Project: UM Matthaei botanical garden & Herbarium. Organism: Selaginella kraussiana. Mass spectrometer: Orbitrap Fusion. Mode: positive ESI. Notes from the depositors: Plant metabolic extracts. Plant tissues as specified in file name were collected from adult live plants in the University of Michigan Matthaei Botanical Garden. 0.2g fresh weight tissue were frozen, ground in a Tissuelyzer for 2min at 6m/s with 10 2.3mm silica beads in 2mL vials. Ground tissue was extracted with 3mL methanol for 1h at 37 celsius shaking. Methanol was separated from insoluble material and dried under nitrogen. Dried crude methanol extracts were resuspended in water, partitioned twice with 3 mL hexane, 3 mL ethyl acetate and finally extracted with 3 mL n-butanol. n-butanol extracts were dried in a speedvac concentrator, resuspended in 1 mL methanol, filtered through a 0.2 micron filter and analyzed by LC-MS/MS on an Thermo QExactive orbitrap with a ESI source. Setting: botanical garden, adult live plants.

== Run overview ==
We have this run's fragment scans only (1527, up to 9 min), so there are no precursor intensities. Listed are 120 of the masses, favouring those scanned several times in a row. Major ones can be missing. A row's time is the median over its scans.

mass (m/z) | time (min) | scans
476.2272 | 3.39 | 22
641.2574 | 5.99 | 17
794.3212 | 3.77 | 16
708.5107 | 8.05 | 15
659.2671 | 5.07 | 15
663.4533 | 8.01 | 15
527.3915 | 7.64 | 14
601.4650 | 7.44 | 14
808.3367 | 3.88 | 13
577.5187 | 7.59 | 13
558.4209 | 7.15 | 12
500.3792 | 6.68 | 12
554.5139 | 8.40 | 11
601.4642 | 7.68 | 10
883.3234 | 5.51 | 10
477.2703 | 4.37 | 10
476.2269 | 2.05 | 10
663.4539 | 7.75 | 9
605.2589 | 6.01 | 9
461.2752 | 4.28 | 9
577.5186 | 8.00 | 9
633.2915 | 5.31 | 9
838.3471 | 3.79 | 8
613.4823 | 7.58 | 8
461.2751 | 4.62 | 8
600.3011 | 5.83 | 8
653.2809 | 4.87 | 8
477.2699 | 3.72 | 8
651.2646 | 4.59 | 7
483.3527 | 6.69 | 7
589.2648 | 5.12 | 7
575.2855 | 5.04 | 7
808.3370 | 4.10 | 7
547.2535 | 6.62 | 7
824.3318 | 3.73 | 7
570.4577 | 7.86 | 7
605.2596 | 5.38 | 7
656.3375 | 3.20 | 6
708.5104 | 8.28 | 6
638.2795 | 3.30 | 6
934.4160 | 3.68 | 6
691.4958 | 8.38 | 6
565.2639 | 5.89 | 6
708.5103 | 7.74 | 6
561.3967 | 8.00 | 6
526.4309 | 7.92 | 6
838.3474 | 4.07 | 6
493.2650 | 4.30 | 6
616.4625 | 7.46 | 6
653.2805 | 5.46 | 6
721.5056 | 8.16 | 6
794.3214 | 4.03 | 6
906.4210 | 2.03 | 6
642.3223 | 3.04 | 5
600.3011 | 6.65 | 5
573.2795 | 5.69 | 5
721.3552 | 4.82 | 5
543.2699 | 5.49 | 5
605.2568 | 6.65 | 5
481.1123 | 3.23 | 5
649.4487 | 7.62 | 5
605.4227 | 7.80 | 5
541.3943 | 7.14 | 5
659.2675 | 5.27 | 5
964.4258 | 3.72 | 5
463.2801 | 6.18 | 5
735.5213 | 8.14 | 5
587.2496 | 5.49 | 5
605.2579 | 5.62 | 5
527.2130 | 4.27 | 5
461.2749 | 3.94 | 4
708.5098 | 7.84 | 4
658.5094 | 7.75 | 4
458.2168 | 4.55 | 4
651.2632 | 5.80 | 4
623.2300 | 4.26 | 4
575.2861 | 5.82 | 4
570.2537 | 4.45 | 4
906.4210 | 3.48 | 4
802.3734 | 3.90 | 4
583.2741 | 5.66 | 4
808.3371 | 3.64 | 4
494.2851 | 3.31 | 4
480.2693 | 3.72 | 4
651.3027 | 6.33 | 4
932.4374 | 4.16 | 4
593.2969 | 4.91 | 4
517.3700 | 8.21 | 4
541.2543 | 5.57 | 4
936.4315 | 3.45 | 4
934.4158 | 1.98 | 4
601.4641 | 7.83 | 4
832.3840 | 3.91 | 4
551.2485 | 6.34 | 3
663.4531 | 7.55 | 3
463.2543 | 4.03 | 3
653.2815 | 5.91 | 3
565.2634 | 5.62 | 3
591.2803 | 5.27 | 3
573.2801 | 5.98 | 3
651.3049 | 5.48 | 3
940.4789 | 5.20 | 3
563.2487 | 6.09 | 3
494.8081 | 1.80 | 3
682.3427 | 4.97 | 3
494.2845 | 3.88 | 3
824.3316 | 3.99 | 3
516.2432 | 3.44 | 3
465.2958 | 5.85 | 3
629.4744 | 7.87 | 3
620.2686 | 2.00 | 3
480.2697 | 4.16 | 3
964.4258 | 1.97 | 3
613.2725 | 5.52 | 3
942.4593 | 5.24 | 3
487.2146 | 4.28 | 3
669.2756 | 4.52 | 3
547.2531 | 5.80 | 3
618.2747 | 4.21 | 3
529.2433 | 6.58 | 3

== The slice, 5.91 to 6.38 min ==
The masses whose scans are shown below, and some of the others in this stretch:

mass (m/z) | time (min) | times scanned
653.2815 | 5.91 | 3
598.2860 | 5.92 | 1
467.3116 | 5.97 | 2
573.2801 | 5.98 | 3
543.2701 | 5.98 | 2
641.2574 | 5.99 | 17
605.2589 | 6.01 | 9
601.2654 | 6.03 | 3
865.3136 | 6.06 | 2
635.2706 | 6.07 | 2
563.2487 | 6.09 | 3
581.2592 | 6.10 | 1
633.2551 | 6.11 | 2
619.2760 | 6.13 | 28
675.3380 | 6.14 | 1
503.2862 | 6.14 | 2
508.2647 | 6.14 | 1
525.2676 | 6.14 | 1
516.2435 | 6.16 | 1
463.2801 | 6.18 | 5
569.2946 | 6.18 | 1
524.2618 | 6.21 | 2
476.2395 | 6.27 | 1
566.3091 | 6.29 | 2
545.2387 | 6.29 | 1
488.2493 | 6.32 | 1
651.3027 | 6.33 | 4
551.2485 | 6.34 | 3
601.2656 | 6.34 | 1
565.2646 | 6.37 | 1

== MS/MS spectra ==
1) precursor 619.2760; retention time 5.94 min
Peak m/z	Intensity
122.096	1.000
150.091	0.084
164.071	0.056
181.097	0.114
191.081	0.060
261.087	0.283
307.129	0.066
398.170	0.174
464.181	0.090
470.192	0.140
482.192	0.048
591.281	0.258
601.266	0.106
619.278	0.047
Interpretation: Likely formula C33H38N4O8 ([M+H]+, ion C33H39N4O8+). Confidence 0.78.
Fragment ions: m/z 122.096 C8H12N+ | m/z 150.091 C9H12NO+ | m/z 164.071 C9H10NO2+ | m/z 181.097 C9H13N2O2+ | m/z 191.081 C10H11N2O2+ | m/z 261.087 C13H13N2O4+ | m/z 307.129 C15H19N2O5+ | m/z 398.170 C21H24N3O5+ | m/z 464.181 C25H26N3O6+ | m/z 470.192 C24H28N3O7+ | m/z 482.192 C25H28N3O7+ | m/z 591.281 C32H39N4O7+ | m/z 601.266 C33H37N4O7+ | m/z 619.278 precursor

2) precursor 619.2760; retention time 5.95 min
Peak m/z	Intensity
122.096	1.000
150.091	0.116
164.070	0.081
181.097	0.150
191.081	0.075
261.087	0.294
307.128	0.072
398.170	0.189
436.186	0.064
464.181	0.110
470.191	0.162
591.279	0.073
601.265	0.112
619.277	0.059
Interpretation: Likely formula C33H38N4O8 ([M+H]+, ion C33H39N4O8+). Confidence 0.78.
Fragment ions: m/z 122.096 C8H12N+ | m/z 150.091 C9H12NO+ | m/z 164.070 C9H10NO2+ | m/z 181.097 C9H13N2O2+ | m/z 191.081 C10H11N2O2+ | m/z 261.087 C13H13N2O4+ | m/z 307.128 C15H19N2O5+ | m/z 398.170 C21H24N3O5+ | m/z 436.186 C24H26N3O5+ | m/z 464.181 C25H26N3O6+ | m/z 470.191 C24H28N3O7+ | m/z 591.279 C32H39N4O7+ | m/z 601.265 C33H37N4O7+ | m/z 619.277 precursor

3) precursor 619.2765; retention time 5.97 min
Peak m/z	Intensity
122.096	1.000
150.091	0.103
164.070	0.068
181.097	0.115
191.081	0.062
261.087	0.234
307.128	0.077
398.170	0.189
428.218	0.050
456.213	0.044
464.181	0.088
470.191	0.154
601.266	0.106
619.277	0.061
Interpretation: Likely formula C33H38N4O8 ([M+H]+, ion C33H39N4O8+). Confidence 0.78.
Fragment ions: m/z 122.096 C8H12N+ | m/z 150.091 C9H12NO+ | m/z 164.070 C9H10NO2+ | m/z 181.097 C9H13N2O2+ | m/z 191.081 C10H11N2O2+ | m/z 261.087 C13H13N2O4+ | m/z 307.128 C15H19N2O5+ | m/z 398.170 C21H24N3O5+ | m/z 428.218 C23H30N3O5+ | m/z 456.213 C24H30N3O6+ | m/z 464.181 C25H26N3O6+ | m/z 470.191 C24H28N3O7+ | m/z 601.266 C33H37N4O7+ | m/z 619.277 precursor

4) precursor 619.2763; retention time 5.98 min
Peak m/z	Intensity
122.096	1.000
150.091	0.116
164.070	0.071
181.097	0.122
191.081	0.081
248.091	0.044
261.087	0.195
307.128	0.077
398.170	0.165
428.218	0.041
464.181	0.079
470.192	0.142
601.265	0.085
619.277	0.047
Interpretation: Likely formula C33H38N4O8 ([M+H]+, ion C33H39N4O8+). Confidence 0.78.
Fragment ions: m/z 122.096 C8H12N+ | m/z 150.091 C9H12NO+ | m/z 164.070 C9H10NO2+ | m/z 181.097 C9H13N2O2+ | m/z 191.081 C10H11N2O2+ | m/z 248.091 C13H14NO4+ | m/z 261.087 C13H13N2O4+ | m/z 307.128 C15H19N2O5+ | m/z 398.170 C21H24N3O5+ | m/z 428.218 C23H30N3O5+ | m/z 464.181 C25H26N3O6+ | m/z 470.192 C24H28N3O7+ | m/z 601.265 C33H37N4O7+ | m/z 619.277 precursor

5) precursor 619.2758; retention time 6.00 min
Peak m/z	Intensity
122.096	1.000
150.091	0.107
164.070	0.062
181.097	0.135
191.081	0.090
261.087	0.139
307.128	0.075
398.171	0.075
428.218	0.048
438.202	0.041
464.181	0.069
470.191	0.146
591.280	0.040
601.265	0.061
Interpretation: Likely formula C33H38N4O8 ([M+H]+, ion C33H39N4O8+). Confidence 0.78.
Fragment ions: m/z 122.096 C8H12N+ | m/z 150.091 C9H12NO+ | m/z 164.070 C9H10NO2+ | m/z 181.097 C9H13N2O2+ | m/z 191.081 C10H11N2O2+ | m/z 261.087 C13H13N2O4+ | m/z 307.128 C15H19N2O5+ | m/z 398.171 C21H24N3O5+ | m/z 428.218 C23H30N3O5+ | m/z 438.202 C24H28N3O5+ | m/z 464.181 C25H26N3O6+ | m/z 470.191 C24H28N3O7+ | m/z 591.280 C32H39N4O7+ | m/z 601.265 C33H37N4O7+

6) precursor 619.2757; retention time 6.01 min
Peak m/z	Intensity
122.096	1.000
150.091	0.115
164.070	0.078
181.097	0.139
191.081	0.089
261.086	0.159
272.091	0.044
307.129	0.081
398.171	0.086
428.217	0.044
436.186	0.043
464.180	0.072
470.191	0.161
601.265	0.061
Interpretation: Likely formula C33H38N4O8 ([M+H]+, ion C33H39N4O8+). Confidence 0.78.
Fragment ions: m/z 122.096 C8H12N+ | m/z 150.091 C9H12NO+ | m/z 164.070 C9H10NO2+ | m/z 181.097 C9H13N2O2+ | m/z 191.081 C10H11N2O2+ | m/z 261.086 C13H13N2O4+ | m/z 272.091 C15H14NO4+ | m/z 307.129 C15H19N2O5+ | m/z 398.171 C21H24N3O5+ | m/z 428.217 C23H30N3O5+ | m/z 436.186 C24H26N3O5+ | m/z 464.180 C25H26N3O6+ | m/z 470.191 C24H28N3O7+ | m/z 601.265 C33H37N4O7+

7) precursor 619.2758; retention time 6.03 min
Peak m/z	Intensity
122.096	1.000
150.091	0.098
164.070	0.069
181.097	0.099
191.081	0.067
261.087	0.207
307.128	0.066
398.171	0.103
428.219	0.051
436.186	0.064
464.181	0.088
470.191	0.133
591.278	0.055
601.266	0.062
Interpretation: Likely formula C33H38N4O8 ([M+H]+, ion C33H39N4O8+). Confidence 0.78.
Fragment ions: m/z 122.096 C8H12N+ | m/z 150.091 C9H12NO+ | m/z 164.070 C9H10NO2+ | m/z 181.097 C9H13N2O2+ | m/z 191.081 C10H11N2O2+ | m/z 261.087 C13H13N2O4+ | m/z 307.128 C15H19N2O5+ | m/z 398.171 C21H24N3O5+ | m/z 428.219 C23H30N3O5+ | m/z 436.186 C24H26N3O5+ | m/z 464.181 C25H26N3O6+ | m/z 470.191 C24H28N3O7+ | m/z 601.266 C33H37N4O7+

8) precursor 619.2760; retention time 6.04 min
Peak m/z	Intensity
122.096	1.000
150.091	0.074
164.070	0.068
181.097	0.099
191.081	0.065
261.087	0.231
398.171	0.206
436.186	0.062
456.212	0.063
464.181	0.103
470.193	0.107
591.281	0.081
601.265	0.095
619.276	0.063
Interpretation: Likely formula C33H38N4O8 ([M+H]+, ion C33H39N4O8+). Confidence 0.78.
Fragment ions: m/z 122.096 C8H12N+ | m/z 150.091 C9H12NO+ | m/z 164.070 C9H10NO2+ | m/z 181.097 C9H13N2O2+ | m/z 191.081 C10H11N2O2+ | m/z 261.087 C13H13N2O4+ | m/z 398.171 C21H24N3O5+ | m/z 436.186 C24H26N3O5+ | m/z 456.212 C24H30N3O6+ | m/z 464.181 C25H26N3O6+ | m/z 470.193 C24H28N3O7+ | m/z 591.281 C32H39N4O7+ | m/z 601.265 C33H37N4O7+ | m/z 619.276 precursor

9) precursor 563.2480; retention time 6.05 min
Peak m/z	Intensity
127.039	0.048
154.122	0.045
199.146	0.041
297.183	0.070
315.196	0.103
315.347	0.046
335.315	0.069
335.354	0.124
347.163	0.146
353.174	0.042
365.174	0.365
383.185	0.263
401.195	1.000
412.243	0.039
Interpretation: Composition C29H39O11+; not identified further. Confidence 0.93.
Fragment ions: m/z 127.039 C6H7O3+ | m/z 315.196 C20H27O3+ | m/z 353.174 C22H25O4+ | m/z 365.174 C23H25O4+ | m/z 383.185 C23H27O5+ | m/z 401.195 C23H29O6+

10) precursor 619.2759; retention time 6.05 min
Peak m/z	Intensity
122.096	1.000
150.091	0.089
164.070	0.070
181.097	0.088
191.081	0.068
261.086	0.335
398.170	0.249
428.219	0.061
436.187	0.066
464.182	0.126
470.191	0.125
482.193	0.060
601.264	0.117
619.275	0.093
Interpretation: Likely formula C33H38N4O8 ([M+H]+, ion C33H39N4O8+). Confidence 0.78.
Fragment ions: m/z 122.096 C8H12N+ | m/z 150.091 C9H12NO+ | m/z 164.070 C9H10NO2+ | m/z 181.097 C9H13N2O2+ | m/z 191.081 C10H11N2O2+ | m/z 261.086 C13H13N2O4+ | m/z 398.170 C21H24N3O5+ | m/z 428.219 C23H30N3O5+ | m/z 436.187 C24H26N3O5+ | m/z 464.182 C25H26N3O6+ | m/z 470.191 C24H28N3O7+ | m/z 482.193 C25H28N3O7+ | m/z 601.264 C33H37N4O7+ | m/z 619.275 precursor

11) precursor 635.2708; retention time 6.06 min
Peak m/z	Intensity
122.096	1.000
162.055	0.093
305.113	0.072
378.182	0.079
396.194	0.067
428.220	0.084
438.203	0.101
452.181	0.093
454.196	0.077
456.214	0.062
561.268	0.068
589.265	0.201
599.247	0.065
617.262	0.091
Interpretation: Formula only (level 4): C31H37F3N4O7, [M+H]+.
Fragment ions: m/z 122.096 C8H12N+ | m/z 162.055 C9H8NO2+ | m/z 561.268 C29H36F3N4O4+ | m/z 589.265 C30H36F3N4O5+ | m/z 599.247 C31H34F3N4O5+ | m/z 617.262 C31H36F3N4O6+

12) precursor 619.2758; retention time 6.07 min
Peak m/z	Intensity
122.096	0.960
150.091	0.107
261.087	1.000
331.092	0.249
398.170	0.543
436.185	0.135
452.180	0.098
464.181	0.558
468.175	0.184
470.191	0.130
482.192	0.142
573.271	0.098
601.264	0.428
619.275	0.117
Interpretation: Likely formula C33H38N4O8 ([M+H]+, ion C33H39N4O8+). Confidence 0.76.
Fragment ions: m/z 122.096 C8H12N+ | m/z 150.091 C9H12NO+ | m/z 261.087 C13H13N2O4+ | m/z 331.092 C16H15N2O6+ | m/z 398.170 C21H24N3O5+ | m/z 452.180 C24H26N3O6+ | m/z 464.181 C25H26N3O6+ | m/z 468.175 C24H26N3O7+ | m/z 470.191 C24H28N3O7+ | m/z 482.192 C25H28N3O7+ | m/z 573.271 C32H37N4O6+ | m/z 601.264 C33H37N4O7+ | m/z 619.275 precursor

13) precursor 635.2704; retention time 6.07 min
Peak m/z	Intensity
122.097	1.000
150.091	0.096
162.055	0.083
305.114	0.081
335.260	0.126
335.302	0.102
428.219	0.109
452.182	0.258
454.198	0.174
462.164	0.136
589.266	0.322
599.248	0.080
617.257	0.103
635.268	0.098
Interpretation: Losses from the precursor: CH2O2 to 589.266. Small ions: 122.097 C8H12N+. Formula candidates: C33H39N4O9+ 0.21.

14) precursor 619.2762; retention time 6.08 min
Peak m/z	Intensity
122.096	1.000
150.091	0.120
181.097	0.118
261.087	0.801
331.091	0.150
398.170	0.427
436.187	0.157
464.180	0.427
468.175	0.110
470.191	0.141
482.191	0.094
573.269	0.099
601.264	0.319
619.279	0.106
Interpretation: Likely formula C33H38N4O8 ([M+H]+, ion C33H39N4O8+). Confidence 0.77.
Fragment ions: m/z 122.096 C8H12N+ | m/z 150.091 C9H12NO+ | m/z 181.097 C9H13N2O2+ | m/z 261.087 C13H13N2O4+ | m/z 398.170 C21H24N3O5+ | m/z 436.187 C24H26N3O5+ | m/z 464.180 C25H26N3O6+ | m/z 468.175 C24H26N3O7+ | m/z 470.191 C24H28N3O7+ | m/z 482.191 C25H28N3O7+ | m/z 573.269 C32H37N4O6+ | m/z 601.264 C33H37N4O7+ | m/z 619.279 precursor

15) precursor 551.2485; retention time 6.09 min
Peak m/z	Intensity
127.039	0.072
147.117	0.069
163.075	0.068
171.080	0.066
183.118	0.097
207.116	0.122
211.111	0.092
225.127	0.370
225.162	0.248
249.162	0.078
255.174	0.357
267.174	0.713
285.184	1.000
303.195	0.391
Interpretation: Likely formula C28H38O11 ([M+H]+, ion C28H39O11+). Confidence 0.88.
Fragment ions: m/z 127.039 C6H7O3+ | m/z 147.117 C11H15+ | m/z 163.075 C10H11O2+ | m/z 171.080 C12H11O+ | m/z 183.118 C14H15+ | m/z 225.127 C16H17O+ | m/z 255.174 C18H23O+ | m/z 267.174 C19H23O+ | m/z 285.184 C19H25O2+ | m/z 303.195 C19H27O3+

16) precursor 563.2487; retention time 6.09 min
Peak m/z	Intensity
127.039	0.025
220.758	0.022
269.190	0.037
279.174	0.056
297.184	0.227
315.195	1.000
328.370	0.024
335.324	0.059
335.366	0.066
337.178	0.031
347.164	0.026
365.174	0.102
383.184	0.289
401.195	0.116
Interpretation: Best ion formula, uncertain: C29H39O11+. Confidence 0.80. Likely class: Prenol lipids.
Fragment ions: m/z 279.174 C20H23O+ | m/z 297.184 C20H25O2+ | m/z 315.195 C20H27O3+ | m/z 365.174 C23H25O4+ | m/z 383.184 C23H27O5+ | m/z 401.195 C23H29O6+

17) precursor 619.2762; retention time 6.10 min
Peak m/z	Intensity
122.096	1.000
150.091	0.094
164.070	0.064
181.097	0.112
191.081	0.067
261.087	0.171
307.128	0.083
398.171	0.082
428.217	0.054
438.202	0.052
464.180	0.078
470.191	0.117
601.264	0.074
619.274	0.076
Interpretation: Likely formula C33H38N4O8 ([M+H]+, ion C33H39N4O8+). Confidence 0.78.
Fragment ions: m/z 122.096 C8H12N+ | m/z 150.091 C9H12NO+ | m/z 164.070 C9H10NO2+ | m/z 181.097 C9H13N2O2+ | m/z 191.081 C10H11N2O2+ | m/z 261.087 C13H13N2O4+ | m/z 307.128 C15H19N2O5+ | m/z 398.171 C21H24N3O5+ | m/z 428.217 C23H30N3O5+ | m/z 438.202 C24H28N3O5+ | m/z 464.180 C25H26N3O6+ | m/z 470.191 C24H28N3O7+ | m/z 601.264 C33H37N4O7+ | m/z 619.274 precursor

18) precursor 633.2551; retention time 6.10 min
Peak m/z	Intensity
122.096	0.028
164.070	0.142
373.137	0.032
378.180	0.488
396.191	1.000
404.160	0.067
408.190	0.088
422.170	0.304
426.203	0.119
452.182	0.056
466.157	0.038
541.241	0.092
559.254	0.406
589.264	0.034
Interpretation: Best ion formula, uncertain: C30H42NaO13+. Another ion of the same compound would help confirm this. Confidence 0.52.
Fragment ions: m/z 378.180 C22H27NaO4+• | m/z 396.191 C22H29NaO5+• | m/z 422.170 C23H27NaO6+•

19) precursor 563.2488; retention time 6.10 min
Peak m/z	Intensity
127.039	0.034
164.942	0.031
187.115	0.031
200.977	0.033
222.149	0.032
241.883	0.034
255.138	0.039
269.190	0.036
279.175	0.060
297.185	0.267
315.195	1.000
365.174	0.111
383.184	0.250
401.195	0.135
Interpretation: Best ion formula, uncertain: C29H39O11+. Confidence 0.80. Likely class: Prenol lipids.
Fragment ions: m/z 279.175 C20H23O+ | m/z 297.185 C20H25O2+ | m/z 315.195 C20H27O3+ | m/z 365.174 C23H25O4+ | m/z 383.184 C23H27O5+ | m/z 401.195 C23H29O6+

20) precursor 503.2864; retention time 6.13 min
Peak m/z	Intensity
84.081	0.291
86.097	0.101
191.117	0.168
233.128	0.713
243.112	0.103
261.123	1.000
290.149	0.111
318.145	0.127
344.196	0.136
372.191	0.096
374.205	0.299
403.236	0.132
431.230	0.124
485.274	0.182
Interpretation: Likely formula C26H38N4O6 ([M+H]+, ion C26H39N4O6+). Confidence 0.91.
Fragment ions: m/z 84.081 C5H10N+ | m/z 86.097 C5H12N+ | m/z 233.128 C13H17N2O2+ | m/z 243.112 C14H15N2O2+ | m/z 261.123 C14H17N2O3+ | m/z 290.149 C15H20N3O3+ | m/z 318.145 C16H20N3O4+ | m/z 344.196 C19H26N3O3+ | m/z 372.191 C20H26N3O4+ | m/z 431.230 C22H31N4O5+ | m/z 485.274 C26H37N4O5+

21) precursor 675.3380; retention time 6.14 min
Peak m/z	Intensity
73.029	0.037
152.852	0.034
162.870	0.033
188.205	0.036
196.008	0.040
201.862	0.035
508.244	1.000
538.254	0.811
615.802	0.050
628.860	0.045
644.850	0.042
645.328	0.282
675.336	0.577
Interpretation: Losses from the precursor: CH2O to 645.328. Formula candidates: C36H51O12+ 0.51. Top candidate: [M+H]+ of C36H50O12.

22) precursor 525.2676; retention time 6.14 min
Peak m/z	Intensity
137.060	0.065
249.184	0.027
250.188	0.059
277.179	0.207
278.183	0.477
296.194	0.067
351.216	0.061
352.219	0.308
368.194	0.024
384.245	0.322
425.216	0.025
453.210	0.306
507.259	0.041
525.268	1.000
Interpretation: Comes out with scan 20, and the two masses fit one molecule, C26H38N4O6, as [M+H]+ there and [M+Na]+ here. So this ion is probably C26H38N4NaO6+.
Fragment ions: m/z 137.060 C8H9O2+ | m/z 249.184 C16H25O2+ | m/z 296.194 C13H27N3NaO3+ | m/z 368.194 C19H27N3NaO3+ | m/z 425.216 C21H30N4NaO4+ | m/z 453.210 C22H30N4NaO5+ | m/z 507.259 C26H36N4NaO5+ | m/z 525.268 precursor

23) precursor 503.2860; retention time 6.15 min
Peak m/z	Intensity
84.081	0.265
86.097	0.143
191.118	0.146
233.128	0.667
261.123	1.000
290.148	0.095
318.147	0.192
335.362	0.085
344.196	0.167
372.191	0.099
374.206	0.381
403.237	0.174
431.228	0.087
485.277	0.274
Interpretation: Likely formula C26H38N4O6 ([M+H]+, ion C26H39N4O6+). Confidence 0.91.
Fragment ions: m/z 84.081 C5H10N+ | m/z 86.097 C5H12N+ | m/z 191.118 C11H15N2O+ | m/z 233.128 C13H17N2O2+ | m/z 261.123 C14H17N2O3+ | m/z 344.196 C19H26N3O3+ | m/z 372.191 C20H26N3O4+ | m/z 374.206 C20H28N3O4+ | m/z 403.237 C23H33NO5+• | m/z 431.228 C22H31N4O5+ | m/z 485.277 C26H37N4O5+

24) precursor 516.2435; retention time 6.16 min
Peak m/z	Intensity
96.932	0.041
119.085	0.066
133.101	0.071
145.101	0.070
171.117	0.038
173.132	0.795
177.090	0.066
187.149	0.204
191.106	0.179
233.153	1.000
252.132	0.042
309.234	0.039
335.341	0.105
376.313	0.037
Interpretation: Likely formula C24H34O11 ([M+NH4]+, ion C24H38NO11+). Confidence 0.89.
Fragment ions: m/z 119.085 C9H11+ | m/z 133.101 C10H13+ | m/z 145.101 C11H13+ | m/z 173.132 C13H17+ | m/z 187.149 C14H19+ | m/z 233.153 C15H21O2+

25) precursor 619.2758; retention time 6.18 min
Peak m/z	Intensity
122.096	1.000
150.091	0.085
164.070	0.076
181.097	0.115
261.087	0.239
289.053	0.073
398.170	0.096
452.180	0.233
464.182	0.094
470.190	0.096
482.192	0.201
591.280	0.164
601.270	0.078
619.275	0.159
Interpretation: Likely formula C33H38N4O8 ([M+H]+, ion C33H39N4O8+). Confidence 0.94.
Fragment ions: m/z 122.096 C8H12N+ | m/z 150.091 C9H12NO+ | m/z 164.070 C9H10NO2+ | m/z 181.097 C9H13N2O2+ | m/z 261.087 C13H13N2O4+ | m/z 452.180 C24H26N3O6+ | m/z 464.182 C25H26N3O6+ | m/z 482.192 C25H28N3O7+ | m/z 591.280 C32H39N4O7+ | m/z 619.275 precursor

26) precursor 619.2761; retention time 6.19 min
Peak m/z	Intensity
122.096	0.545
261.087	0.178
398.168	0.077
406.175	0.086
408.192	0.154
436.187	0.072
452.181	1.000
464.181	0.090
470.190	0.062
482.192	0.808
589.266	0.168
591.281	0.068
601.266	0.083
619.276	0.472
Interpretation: Likely formula C33H38N4O8 ([M+H]+, ion C33H39N4O8+). Confidence 0.94.
Fragment ions: m/z 122.096 C8H12N+ | m/z 261.087 C13H13N2O4+ | m/z 406.175 C23H24N3O4+ | m/z 408.192 C23H26N3O4+ | m/z 436.187 C24H26N3O5+ | m/z 452.181 C24H26N3O6+ | m/z 464.181 C25H26N3O6+ | m/z 482.192 C25H28N3O7+ | m/z 589.266 C32H37N4O7+ | m/z 591.281 C32H39N4O7+ | m/z 601.266 C33H37N4O7+ | m/z 619.276 precursor

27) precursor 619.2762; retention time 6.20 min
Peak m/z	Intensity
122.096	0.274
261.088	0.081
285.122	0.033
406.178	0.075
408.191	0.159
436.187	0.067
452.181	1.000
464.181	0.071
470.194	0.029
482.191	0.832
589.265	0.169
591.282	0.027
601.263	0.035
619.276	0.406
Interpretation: Likely formula C33H38N4O8 ([M+H]+, ion C33H39N4O8+). Confidence 0.94.
Fragment ions: m/z 122.096 C8H12N+ | m/z 261.088 C13H13N2O4+ | m/z 406.178 C23H24N3O4+ | m/z 408.191 C23H26N3O4+ | m/z 436.187 C24H26N3O5+ | m/z 452.181 C24H26N3O6+ | m/z 464.181 C25H26N3O6+ | m/z 482.191 C25H28N3O7+ | m/z 589.265 C32H37N4O7+ | m/z 619.276 precursor

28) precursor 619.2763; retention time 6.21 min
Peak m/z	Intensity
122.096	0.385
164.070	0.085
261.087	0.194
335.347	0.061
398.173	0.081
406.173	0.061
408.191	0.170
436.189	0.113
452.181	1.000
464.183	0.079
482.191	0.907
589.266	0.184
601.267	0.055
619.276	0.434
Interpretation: Likely formula C33H38N4O8 ([M+H]+, ion C33H39N4O8+). Confidence 0.94.
Fragment ions: m/z 122.096 C8H12N+ | m/z 164.070 C9H10NO2+ | m/z 261.087 C13H13N2O4+ | m/z 408.191 C23H26N3O4+ | m/z 452.181 C24H26N3O6+ | m/z 464.183 C25H26N3O6+ | m/z 482.191 C25H28N3O7+ | m/z 589.266 C32H37N4O7+ | m/z 601.267 C33H37N4O7+ | m/z 619.276 precursor

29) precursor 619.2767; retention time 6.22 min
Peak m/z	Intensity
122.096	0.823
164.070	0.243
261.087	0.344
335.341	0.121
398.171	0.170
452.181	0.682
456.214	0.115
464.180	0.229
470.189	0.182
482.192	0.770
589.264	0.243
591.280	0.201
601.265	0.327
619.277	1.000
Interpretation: Likely formula C33H38N4O8 ([M+H]+, ion C33H39N4O8+). Confidence 0.95.
Fragment ions: m/z 122.096 C8H12N+ | m/z 164.070 C9H10NO2+ | m/z 261.087 C13H13N2O4+ | m/z 398.171 C21H24N3O5+ | m/z 452.181 C24H26N3O6+ | m/z 456.214 C24H30N3O6+ | m/z 464.180 C25H26N3O6+ | m/z 470.189 C31H24N3O2+ | m/z 482.192 C25H28N3O7+ | m/z 589.264 C32H37N4O7+ | m/z 591.280 C32H39N4O7+ | m/z 601.265 C33H37N4O7+ | m/z 619.277 precursor

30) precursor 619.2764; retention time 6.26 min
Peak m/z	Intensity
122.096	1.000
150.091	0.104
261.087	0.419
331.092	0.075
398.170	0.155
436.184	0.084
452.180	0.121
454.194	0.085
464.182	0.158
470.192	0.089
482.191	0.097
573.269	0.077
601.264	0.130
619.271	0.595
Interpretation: Formula only (level 4): ion C31H38F3N4O6+; adduct uncertain.
Fragment ions: m/z 122.096 C8H12N+ | m/z 150.091 C9H12NO+ | m/z 261.087 C13H13N2O4+ | m/z 573.269 C30H36F3N4O4+ | m/z 601.264 C31H36F3N4O5+ | m/z 619.271 precursor

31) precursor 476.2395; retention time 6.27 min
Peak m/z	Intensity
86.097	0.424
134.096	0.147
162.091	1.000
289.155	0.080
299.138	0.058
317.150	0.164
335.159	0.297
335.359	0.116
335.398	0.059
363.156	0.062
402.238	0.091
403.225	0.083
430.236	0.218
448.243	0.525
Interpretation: Best ion formula, uncertain: C24H34N3O7+. Confidence 0.64.
Possible structures for C24H33N3O7 [M+H]+ (probability): 0.07 CCC1NC(=O)C(Cc2ccccc2)OC(=O)C(CC(=O)O)N(C)C(=O)C(CC(C)C)NC1=O (in silico) | 0.03 CCC(C)C1NC(=O)C(Cc2ccccc2)NC(=O)C(CC(=O)O)NC(=O)C(C(C)C)OC1=O (in silico) | 0.03 CCC1NC(=O)C(C(C)CC)NC(=O)CNC(=O)C(C)OC(=O)C(Cc2ccccc2)OC1=O (in silico) | 0.87 something else
Fragment ions: m/z 86.097 C5H12N+ | m/z 134.096 C9H12N+ | m/z 162.091 C10H12NO+ | m/z 289.155 C16H21N2O3+ | m/z 299.138 C17H19N2O3+ | m/z 317.150 C17H21N2O4+ | m/z 335.159 C17H23N2O5+ | m/z 363.156 C18H23N2O6+ | m/z 402.238 C22H32N3O4+ | m/z 403.225 C22H31N2O5+ | m/z 430.236 C23H32N3O5+ | m/z 448.243 C23H34N3O6+

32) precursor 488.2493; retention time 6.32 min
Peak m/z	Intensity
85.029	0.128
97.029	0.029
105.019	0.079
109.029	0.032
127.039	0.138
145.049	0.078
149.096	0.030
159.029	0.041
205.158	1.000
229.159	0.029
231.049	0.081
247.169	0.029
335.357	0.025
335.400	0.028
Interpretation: Likely formula C23H34O10 ([M+NH4]+, ion C23H38NO10+). Confidence 0.96.
Fragment ions: m/z 85.029 C4H5O2+ | m/z 105.019 C3H5O4+ | m/z 127.039 C6H7O3+ | m/z 145.049 C6H9O4+ | m/z 159.029 C6H7O5+ | m/z 205.158 C14H21O+ | m/z 231.049 C9H11O7+

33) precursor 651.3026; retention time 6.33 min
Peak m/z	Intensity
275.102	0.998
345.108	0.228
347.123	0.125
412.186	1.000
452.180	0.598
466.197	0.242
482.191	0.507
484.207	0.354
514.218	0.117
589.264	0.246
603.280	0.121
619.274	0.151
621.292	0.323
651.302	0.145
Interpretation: Likely formula C34H42N4O9 ([M+H]+, ion C34H43N4O9+). Confidence 0.77.
Fragment ions: m/z 275.102 C14H15N2O4+ | m/z 345.108 C17H17N2O6+ | m/z 347.123 C17H19N2O6+ | m/z 412.186 C22H26N3O5+ | m/z 452.180 C24H26N3O6+ | m/z 466.197 C25H28N3O6+ | m/z 482.191 C25H28N3O7+ | m/z 484.207 C25H30N3O7+ | m/z 514.218 C26H32N3O8+ | m/z 589.264 C32H37N4O7+ | m/z 603.280 C33H39N4O7+ | m/z 619.274 C33H39N4O8+ | m/z 621.292 C33H41N4O8+ | m/z 651.302 precursor

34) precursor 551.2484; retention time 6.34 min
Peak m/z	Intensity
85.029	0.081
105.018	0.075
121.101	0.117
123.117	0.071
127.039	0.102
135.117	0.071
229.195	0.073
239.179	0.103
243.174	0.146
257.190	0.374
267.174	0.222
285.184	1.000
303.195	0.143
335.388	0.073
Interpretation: Composition C28H39O11+; not identified further. Confidence 0.94.
Fragment ions: m/z 85.029 C4H5O2+ | m/z 105.018 C3H5O4+ | m/z 121.101 C9H13+ | m/z 123.117 C9H15+ | m/z 127.039 C6H7O3+ | m/z 135.117 C10H15+ | m/z 229.195 C17H25+ | m/z 239.179 C18H23+ | m/z 243.174 C17H23O+ | m/z 257.190 C18H25O+ | m/z 267.174 C19H23O+ | m/z 285.184 C19H25O2+ | m/z 303.195 C19H27O3+

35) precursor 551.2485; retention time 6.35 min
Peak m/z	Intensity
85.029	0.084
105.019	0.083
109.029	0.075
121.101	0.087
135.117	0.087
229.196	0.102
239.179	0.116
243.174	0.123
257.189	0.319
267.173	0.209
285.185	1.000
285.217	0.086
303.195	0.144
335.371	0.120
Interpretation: Composition C28H39O11+; not identified further. Confidence 0.94.
Fragment ions: m/z 85.029 C4H5O2+ | m/z 105.019 C3H5O4+ | m/z 109.029 C6H5O2+ | m/z 121.101 C9H13+ | m/z 135.117 C10H15+ | m/z 229.196 C17H25+ | m/z 239.179 C18H23+ | m/z 243.174 C17H23O+ | m/z 267.173 C19H23O+ | m/z 285.185 C19H25O2+ | m/z 303.195 C19H27O3+

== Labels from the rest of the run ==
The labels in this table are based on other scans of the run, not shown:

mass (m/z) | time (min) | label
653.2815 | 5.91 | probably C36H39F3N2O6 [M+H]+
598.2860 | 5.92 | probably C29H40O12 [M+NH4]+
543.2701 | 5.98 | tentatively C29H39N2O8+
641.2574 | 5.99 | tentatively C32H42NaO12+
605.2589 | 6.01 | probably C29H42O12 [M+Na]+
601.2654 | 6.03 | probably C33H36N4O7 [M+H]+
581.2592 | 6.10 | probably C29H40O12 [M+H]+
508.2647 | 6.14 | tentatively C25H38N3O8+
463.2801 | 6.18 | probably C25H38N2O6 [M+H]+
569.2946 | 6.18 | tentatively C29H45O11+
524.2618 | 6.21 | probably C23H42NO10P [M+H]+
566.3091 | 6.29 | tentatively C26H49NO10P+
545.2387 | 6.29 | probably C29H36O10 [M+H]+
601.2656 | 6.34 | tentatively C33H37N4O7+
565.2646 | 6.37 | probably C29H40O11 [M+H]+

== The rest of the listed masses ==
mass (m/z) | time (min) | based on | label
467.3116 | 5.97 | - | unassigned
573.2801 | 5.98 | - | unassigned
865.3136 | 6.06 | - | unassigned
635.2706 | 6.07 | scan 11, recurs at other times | probably C31H37F3N4O7 [M+H]+ (perhaps background, or a peak's tail)
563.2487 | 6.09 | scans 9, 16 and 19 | C29H39O11+
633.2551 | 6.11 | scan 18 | tentatively C30H42NaO13+
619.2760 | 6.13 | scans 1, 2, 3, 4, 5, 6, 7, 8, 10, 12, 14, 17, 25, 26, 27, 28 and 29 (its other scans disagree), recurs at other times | probably C33H38N4O8 [M+H]+ (perhaps background, or a peak's tail)
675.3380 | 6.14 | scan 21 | unassigned
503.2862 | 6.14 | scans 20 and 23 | probably C26H38N4O6 [M+H]+
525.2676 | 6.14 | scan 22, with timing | probably [M+Na]+ of the molecule that gives 503.2862 (C26H38N4O6)
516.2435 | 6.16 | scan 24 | probably C24H34O11 [M+NH4]+
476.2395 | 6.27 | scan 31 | tentatively C24H34N3O7+
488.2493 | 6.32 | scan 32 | probably C23H34O10 [M+NH4]+
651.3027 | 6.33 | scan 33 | probably C34H42N4O9 [M+H]+
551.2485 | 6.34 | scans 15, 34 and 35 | probably C28H38O11 [M+H]+

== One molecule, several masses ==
- At 6.14 min, 2 masses probably come from one molecule, C26H38N4O6: 503.2862 [M+H]+ and 525.2676 [M+Na]+.